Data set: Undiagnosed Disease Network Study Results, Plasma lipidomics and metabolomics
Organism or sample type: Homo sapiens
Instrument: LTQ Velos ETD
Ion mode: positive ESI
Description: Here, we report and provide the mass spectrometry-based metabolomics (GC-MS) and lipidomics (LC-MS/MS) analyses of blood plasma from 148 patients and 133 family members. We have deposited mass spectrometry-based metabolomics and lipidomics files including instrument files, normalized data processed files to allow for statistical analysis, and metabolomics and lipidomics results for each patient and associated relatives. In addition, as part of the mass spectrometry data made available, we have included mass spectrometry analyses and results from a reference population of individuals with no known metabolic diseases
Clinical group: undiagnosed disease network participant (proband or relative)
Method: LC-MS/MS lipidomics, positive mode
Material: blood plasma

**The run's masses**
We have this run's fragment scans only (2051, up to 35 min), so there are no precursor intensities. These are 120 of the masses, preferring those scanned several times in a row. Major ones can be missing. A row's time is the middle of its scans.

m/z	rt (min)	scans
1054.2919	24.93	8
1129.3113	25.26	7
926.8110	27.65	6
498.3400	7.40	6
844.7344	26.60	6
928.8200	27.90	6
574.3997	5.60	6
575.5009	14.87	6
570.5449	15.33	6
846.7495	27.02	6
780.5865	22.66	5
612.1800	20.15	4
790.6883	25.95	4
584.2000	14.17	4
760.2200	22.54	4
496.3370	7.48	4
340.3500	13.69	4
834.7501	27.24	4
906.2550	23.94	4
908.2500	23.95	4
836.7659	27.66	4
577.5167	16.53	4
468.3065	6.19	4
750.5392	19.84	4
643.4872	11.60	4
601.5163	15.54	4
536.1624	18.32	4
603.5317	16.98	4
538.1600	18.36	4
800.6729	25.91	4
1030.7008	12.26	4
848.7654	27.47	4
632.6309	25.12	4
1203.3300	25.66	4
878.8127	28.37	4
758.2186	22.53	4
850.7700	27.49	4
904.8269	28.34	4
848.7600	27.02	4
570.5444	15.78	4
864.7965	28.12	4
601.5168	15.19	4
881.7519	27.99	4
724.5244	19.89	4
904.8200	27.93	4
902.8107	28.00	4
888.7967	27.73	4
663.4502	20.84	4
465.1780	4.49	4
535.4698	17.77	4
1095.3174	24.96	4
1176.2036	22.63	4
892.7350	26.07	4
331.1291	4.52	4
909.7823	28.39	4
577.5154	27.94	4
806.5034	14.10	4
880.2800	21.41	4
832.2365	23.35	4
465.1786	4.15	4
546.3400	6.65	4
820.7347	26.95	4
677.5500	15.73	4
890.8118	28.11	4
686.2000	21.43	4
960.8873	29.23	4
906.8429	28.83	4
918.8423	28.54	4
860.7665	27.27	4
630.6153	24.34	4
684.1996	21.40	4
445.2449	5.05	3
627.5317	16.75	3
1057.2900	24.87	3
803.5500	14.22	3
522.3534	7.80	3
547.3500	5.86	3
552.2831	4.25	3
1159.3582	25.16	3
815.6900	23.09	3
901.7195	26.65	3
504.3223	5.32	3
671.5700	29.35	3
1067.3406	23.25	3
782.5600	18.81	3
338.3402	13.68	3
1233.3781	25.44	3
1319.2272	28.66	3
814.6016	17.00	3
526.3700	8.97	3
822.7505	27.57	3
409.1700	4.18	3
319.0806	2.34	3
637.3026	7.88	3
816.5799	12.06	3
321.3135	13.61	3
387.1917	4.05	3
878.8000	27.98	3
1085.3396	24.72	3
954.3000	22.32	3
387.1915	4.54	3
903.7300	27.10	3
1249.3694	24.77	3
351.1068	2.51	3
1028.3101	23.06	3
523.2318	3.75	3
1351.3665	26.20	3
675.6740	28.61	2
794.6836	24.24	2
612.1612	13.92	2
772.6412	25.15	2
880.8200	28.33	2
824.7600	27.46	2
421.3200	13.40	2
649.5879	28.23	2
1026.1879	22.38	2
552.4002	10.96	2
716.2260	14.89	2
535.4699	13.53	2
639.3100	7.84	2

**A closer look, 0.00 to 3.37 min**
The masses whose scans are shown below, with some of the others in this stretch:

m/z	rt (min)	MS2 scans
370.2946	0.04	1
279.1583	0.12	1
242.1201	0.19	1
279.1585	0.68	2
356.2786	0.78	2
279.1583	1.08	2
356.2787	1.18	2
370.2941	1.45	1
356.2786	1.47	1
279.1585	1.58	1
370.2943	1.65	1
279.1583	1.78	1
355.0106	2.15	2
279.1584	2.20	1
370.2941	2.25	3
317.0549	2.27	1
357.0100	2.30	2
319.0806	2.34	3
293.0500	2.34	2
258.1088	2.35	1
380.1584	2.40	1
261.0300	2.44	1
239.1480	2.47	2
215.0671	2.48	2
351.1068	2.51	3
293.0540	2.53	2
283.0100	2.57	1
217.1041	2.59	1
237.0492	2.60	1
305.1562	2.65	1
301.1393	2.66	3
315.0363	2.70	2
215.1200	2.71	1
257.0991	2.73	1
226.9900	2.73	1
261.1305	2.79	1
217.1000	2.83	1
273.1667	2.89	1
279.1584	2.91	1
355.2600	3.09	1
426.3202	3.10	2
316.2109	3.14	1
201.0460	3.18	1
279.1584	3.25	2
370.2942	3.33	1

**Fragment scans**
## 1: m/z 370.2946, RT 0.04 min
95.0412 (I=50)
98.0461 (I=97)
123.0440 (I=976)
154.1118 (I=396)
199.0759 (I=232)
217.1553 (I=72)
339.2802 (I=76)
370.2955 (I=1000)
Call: Tentative composition C21H40NO4+. This scan alone may not settle the call. (p = 0.71)

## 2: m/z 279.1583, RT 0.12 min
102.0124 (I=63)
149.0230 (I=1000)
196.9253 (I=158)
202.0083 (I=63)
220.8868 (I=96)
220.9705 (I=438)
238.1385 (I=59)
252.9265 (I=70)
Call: Ion C16H23O4+, likely [M+H]+ of C16H22O4; structure open. (p = 0.84) Likely class: Benzene and substituted derivatives. This scan alone may not settle the call.

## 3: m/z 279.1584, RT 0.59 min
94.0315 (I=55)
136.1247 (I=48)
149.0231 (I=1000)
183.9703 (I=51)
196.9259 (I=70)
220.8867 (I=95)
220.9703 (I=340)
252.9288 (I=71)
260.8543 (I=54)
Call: Ion C16H23O4+, likely [M+H]+ of C16H22O4; structure open. (p = 0.93) Likely class: Benzene and substituted derivatives.

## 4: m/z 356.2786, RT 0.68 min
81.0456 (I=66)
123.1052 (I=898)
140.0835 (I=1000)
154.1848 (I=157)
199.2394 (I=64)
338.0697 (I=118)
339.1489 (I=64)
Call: Tentative composition C20H38NO4+. This scan alone may not settle the call.

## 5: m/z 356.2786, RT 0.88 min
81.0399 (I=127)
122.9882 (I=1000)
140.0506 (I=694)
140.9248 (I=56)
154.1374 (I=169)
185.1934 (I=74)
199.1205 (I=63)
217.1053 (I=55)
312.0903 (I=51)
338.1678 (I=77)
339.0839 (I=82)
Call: Tentative composition C20H38NO4+. This scan alone may not settle the call.

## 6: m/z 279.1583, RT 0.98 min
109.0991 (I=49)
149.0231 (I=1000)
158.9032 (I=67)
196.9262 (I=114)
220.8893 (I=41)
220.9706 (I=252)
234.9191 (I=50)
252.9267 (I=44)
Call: Ion C16H23O4+, likely [M+H]+ of C16H22O4; structure open. (p = 0.94) Likely class: Benzene and substituted derivatives.

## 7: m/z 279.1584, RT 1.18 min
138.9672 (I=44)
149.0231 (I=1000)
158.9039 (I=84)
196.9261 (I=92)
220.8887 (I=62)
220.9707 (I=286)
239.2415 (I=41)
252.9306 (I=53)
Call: Ion C16H23O4+, likely [M+H]+ of C16H22O4; structure open. (p = 0.94) Likely class: Benzene and substituted derivatives.

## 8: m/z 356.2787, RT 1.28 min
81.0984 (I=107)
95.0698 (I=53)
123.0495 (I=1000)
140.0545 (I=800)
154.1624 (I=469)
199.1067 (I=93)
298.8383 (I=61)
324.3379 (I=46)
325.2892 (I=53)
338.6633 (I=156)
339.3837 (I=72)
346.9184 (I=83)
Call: Tentative composition C20H38NO4+. This scan alone may not settle the call. Some main peaks are unassigned, so the spectrum may be mixed.

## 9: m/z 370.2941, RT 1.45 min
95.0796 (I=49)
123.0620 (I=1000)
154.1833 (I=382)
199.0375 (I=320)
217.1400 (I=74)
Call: Tentative composition C21H40NO4+. This scan alone may not settle the call.

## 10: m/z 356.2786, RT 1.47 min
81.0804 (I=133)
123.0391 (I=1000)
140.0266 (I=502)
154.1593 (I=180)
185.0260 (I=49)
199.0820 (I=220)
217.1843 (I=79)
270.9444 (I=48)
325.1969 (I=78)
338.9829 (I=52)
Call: Tentative composition C20H38NO4+. This scan alone may not settle the call.

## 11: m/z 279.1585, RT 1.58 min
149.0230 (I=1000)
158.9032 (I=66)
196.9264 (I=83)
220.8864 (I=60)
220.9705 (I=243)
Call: Ion C16H23O4+, likely [M+H]+ of C16H22O4; structure open. (p = 0.86) Likely class: Benzene and substituted derivatives. This scan alone may not settle the call.

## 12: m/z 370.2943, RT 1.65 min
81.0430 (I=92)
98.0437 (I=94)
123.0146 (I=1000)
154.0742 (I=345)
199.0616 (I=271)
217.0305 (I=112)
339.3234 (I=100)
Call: Tentative composition C21H40NO4+. This scan alone may not settle the call.

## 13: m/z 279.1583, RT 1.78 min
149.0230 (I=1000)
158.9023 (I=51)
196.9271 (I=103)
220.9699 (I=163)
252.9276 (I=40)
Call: Ion C16H23O4+, likely [M+H]+ of C16H22O4; structure open. (p = 0.94) Likely class: Benzene and substituted derivatives.

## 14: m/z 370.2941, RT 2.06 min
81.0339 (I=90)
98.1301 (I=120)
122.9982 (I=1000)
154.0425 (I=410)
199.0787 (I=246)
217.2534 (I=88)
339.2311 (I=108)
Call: Tentative composition C21H40NO4+. This scan alone may not settle the call.

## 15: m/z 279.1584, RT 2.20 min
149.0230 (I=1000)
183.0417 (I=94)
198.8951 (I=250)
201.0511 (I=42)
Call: Ion C16H23O4+, likely [M+H]+ of C16H22O4; structure open. (p = 0.70). Likely class: Benzene and substituted derivatives.
Candidates for C16H22O4 [M+H]+, with the chance of each:
Diisobutyl phthalate, CC(C)COC(=O)c1ccccc1C(=O)OCC(C)C: 0.18
Dibutyl phthalate, CCCCOC(=O)c1ccccc1C(=O)OCCCC: 0.05
Octyl hydrogen phthalate, CCCCCCCCOC(=O)c1ccccc1C(=O)O: 0.05
something else: 0.72

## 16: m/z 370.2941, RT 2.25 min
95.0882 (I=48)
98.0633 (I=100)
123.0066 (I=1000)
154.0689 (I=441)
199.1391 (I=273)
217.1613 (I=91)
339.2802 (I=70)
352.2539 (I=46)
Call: Tentative composition C21H40NO4+. This scan alone may not settle the call. (p = 0.74)

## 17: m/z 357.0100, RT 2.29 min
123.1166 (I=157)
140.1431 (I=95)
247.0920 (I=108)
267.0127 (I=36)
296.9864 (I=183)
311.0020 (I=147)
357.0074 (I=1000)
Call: Small ions: 140.1431 C9H18N+, 123.1166 C9H15+.

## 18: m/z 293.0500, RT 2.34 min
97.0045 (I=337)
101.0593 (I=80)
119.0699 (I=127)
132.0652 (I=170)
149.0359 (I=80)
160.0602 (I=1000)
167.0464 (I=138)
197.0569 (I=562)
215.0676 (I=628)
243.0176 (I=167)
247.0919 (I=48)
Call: Small ions: 119.0699 C5H11O3+.

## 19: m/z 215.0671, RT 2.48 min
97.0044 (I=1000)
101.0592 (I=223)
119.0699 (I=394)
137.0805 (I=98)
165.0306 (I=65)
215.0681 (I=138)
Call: Assigned ions: 165.0306 C5H10O4P+, 119.0699 C5H11O3+, 101.0592 C5H9O2+, 97.0044 CH6O3P+. Tentative composition C6H16O6P+. (p = 0.68) Likely class: Organic phosphonic acids and derivatives.

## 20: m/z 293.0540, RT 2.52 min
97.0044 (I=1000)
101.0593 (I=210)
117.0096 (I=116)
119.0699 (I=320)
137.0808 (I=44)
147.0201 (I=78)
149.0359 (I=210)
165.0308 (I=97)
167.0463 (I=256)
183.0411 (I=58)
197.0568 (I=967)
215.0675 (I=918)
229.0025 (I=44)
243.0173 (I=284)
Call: Likely inorganic or metal-containing ion. This scan alone may not settle the call. (p = 0.78)

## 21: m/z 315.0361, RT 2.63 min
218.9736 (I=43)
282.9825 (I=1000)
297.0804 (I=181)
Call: Likely inorganic or metal-containing ion. (p = 0.80)

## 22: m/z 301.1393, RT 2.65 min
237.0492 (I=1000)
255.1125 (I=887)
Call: Composition C16H22NaO4+; not identified further. This ion alone may not settle the call.

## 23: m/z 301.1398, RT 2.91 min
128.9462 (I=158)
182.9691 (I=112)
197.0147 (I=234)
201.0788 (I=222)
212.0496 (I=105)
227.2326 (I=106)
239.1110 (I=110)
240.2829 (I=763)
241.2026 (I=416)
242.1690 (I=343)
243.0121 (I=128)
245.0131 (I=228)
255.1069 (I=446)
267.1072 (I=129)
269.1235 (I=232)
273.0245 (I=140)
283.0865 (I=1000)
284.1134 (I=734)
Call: Tentative composition C16H22NaO4+. This scan alone may not settle the call.

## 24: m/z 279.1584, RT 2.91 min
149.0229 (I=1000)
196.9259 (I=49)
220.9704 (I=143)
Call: Ion C16H23O4+, likely [M+H]+ of C16H22O4; structure open. (p = 0.77). Likely class: Benzene and substituted derivatives.
Candidates for C16H22O4 [M+H]+, with the chance of each:
Dibutyl phthalate, CCCCOC(=O)c1ccccc1C(=O)OCCCC: 0.27
Diisobutyl phthalate, CC(C)COC(=O)c1ccccc1C(=O)OCC(C)C: 0.05
Octyl hydrogen phthalate, CCCCCCCCOC(=O)c1ccccc1C(=O)O: 0.04
something else: 0.64

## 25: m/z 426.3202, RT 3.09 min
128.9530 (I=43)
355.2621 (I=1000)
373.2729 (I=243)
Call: Fragments: 373.2729 C24H37O3+, 355.2621 C24H35O2+. Tentatively cholic acid, CC(CCC(=O)O)C1CCC2C3C(O)CC4CC(O)CCC4(C)C3CC(O)C12C (C24H40O5, [M+NH4]+). (p = 0.63). Likely class: Steroids and steroid derivatives.
Candidates for C24H40O5 [M+NH4]+, with the chance of each:
cholic acid, CC(CCC(=O)O)C1CCC2C3C(O)CC4CC(O)CCC4(C)C3CC(O)C12C: 0.63
avicholic acid, CC(CCC(=O)O)C1C(O)CC2C3C(O)CC4CC(O)CCC4(C)C3CCC21C: 0.04
something else: 0.33

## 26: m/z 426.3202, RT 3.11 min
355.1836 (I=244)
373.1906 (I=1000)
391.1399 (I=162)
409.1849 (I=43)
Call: Composition C24H44NO5+; not identified further. This scan alone may not settle the call. Some main peaks are unassigned, so the spectrum may be mixed.

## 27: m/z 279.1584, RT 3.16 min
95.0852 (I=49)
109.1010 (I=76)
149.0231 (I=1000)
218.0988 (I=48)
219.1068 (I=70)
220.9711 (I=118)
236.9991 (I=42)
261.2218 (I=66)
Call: Fragment formulas: 149.0231 C8H5O3+, 109.1010 C8H13+, 95.0852 C7H11+. Ion C16H23O4+, likely [M+H]+ of C16H22O4; structure open. (p = 0.93) Likely class: Benzene and substituted derivatives.

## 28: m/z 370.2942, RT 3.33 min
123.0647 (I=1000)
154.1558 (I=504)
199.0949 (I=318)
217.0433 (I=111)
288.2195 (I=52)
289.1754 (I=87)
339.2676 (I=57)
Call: Assigned ions: 199.0949 C10H15O4+, 123.0647 C4H11O4+. Tentative composition C21H40NO4+. (p = 0.54)

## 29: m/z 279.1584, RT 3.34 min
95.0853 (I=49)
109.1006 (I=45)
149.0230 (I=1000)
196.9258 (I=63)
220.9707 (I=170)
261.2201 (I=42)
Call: Fragment formulas: 149.0230 C8H5O3+, 109.1006 C8H13+, 95.0853 C7H11+. Ion C16H23O4+, likely [M+H]+ of C16H22O4; structure open. (p = 0.93) Likely class: Benzene and substituted derivatives.

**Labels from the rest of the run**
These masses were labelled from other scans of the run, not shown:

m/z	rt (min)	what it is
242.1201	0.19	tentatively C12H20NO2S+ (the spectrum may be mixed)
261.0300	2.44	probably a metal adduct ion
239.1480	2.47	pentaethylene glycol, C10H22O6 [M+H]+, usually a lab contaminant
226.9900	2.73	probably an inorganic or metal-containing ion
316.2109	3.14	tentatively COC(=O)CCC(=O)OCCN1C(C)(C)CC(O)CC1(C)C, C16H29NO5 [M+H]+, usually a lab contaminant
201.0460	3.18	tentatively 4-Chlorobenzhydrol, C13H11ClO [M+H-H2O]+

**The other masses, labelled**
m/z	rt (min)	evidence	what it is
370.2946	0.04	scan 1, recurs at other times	tentatively C21H40NO4+ (perhaps background, or a peak's tail)
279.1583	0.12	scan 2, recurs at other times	probably C16H22O4 [M+H]+ (perhaps background, or a peak's tail)
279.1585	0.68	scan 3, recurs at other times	probably C16H22O4 [M+H]+ (perhaps background, or a peak's tail)
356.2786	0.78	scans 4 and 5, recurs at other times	tentatively C20H38NO4+ (perhaps background, or a peak's tail)
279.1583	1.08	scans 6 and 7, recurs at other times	probably C16H22O4 [M+H]+ (perhaps background, or a peak's tail)
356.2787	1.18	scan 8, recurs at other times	tentatively C20H38NO4+ (the spectrum may be mixed) (perhaps background, or a peak's tail)
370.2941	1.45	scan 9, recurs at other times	tentatively C21H40NO4+ (perhaps background, or a peak's tail)
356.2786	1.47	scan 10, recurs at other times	tentatively C20H38NO4+ (perhaps background, or a peak's tail)
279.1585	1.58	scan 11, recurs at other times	probably C16H22O4 [M+H]+ (perhaps background, or a peak's tail)
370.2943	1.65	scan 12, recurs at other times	tentatively C21H40NO4+ (perhaps background, or a peak's tail)
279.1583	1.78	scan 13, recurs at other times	probably C16H22O4 [M+H]+ (perhaps background, or a peak's tail)
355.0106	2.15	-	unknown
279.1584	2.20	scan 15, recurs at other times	probably C16H22O4 [M+H]+ (perhaps background, or a peak's tail)
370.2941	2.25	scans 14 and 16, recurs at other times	tentatively C21H40NO4+ (perhaps background, or a peak's tail)
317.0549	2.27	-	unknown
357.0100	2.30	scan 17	unknown
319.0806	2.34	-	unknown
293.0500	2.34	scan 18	unknown
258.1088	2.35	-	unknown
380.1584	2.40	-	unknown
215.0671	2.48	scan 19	tentatively C6H16O6P+
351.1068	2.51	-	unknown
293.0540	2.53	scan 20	probably an inorganic or metal-containing ion
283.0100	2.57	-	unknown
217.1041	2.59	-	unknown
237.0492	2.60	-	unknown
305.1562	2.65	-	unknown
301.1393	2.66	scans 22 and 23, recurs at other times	probably C16H22NaO4+ (perhaps background, or a peak's tail)
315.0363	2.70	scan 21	probably an inorganic or metal-containing ion
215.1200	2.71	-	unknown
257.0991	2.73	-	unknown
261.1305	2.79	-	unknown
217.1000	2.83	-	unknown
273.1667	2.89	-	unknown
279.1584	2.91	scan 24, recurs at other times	probably C16H22O4 [M+H]+ (perhaps background, or a peak's tail)
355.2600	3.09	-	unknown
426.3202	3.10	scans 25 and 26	tentatively cholic acid, C24H40O5 [M+NH4]+
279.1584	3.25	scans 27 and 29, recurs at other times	probably C16H22O4 [M+H]+ (perhaps background, or a peak's tail)
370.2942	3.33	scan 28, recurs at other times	tentatively C21H40NO4+ (perhaps background, or a peak's tail)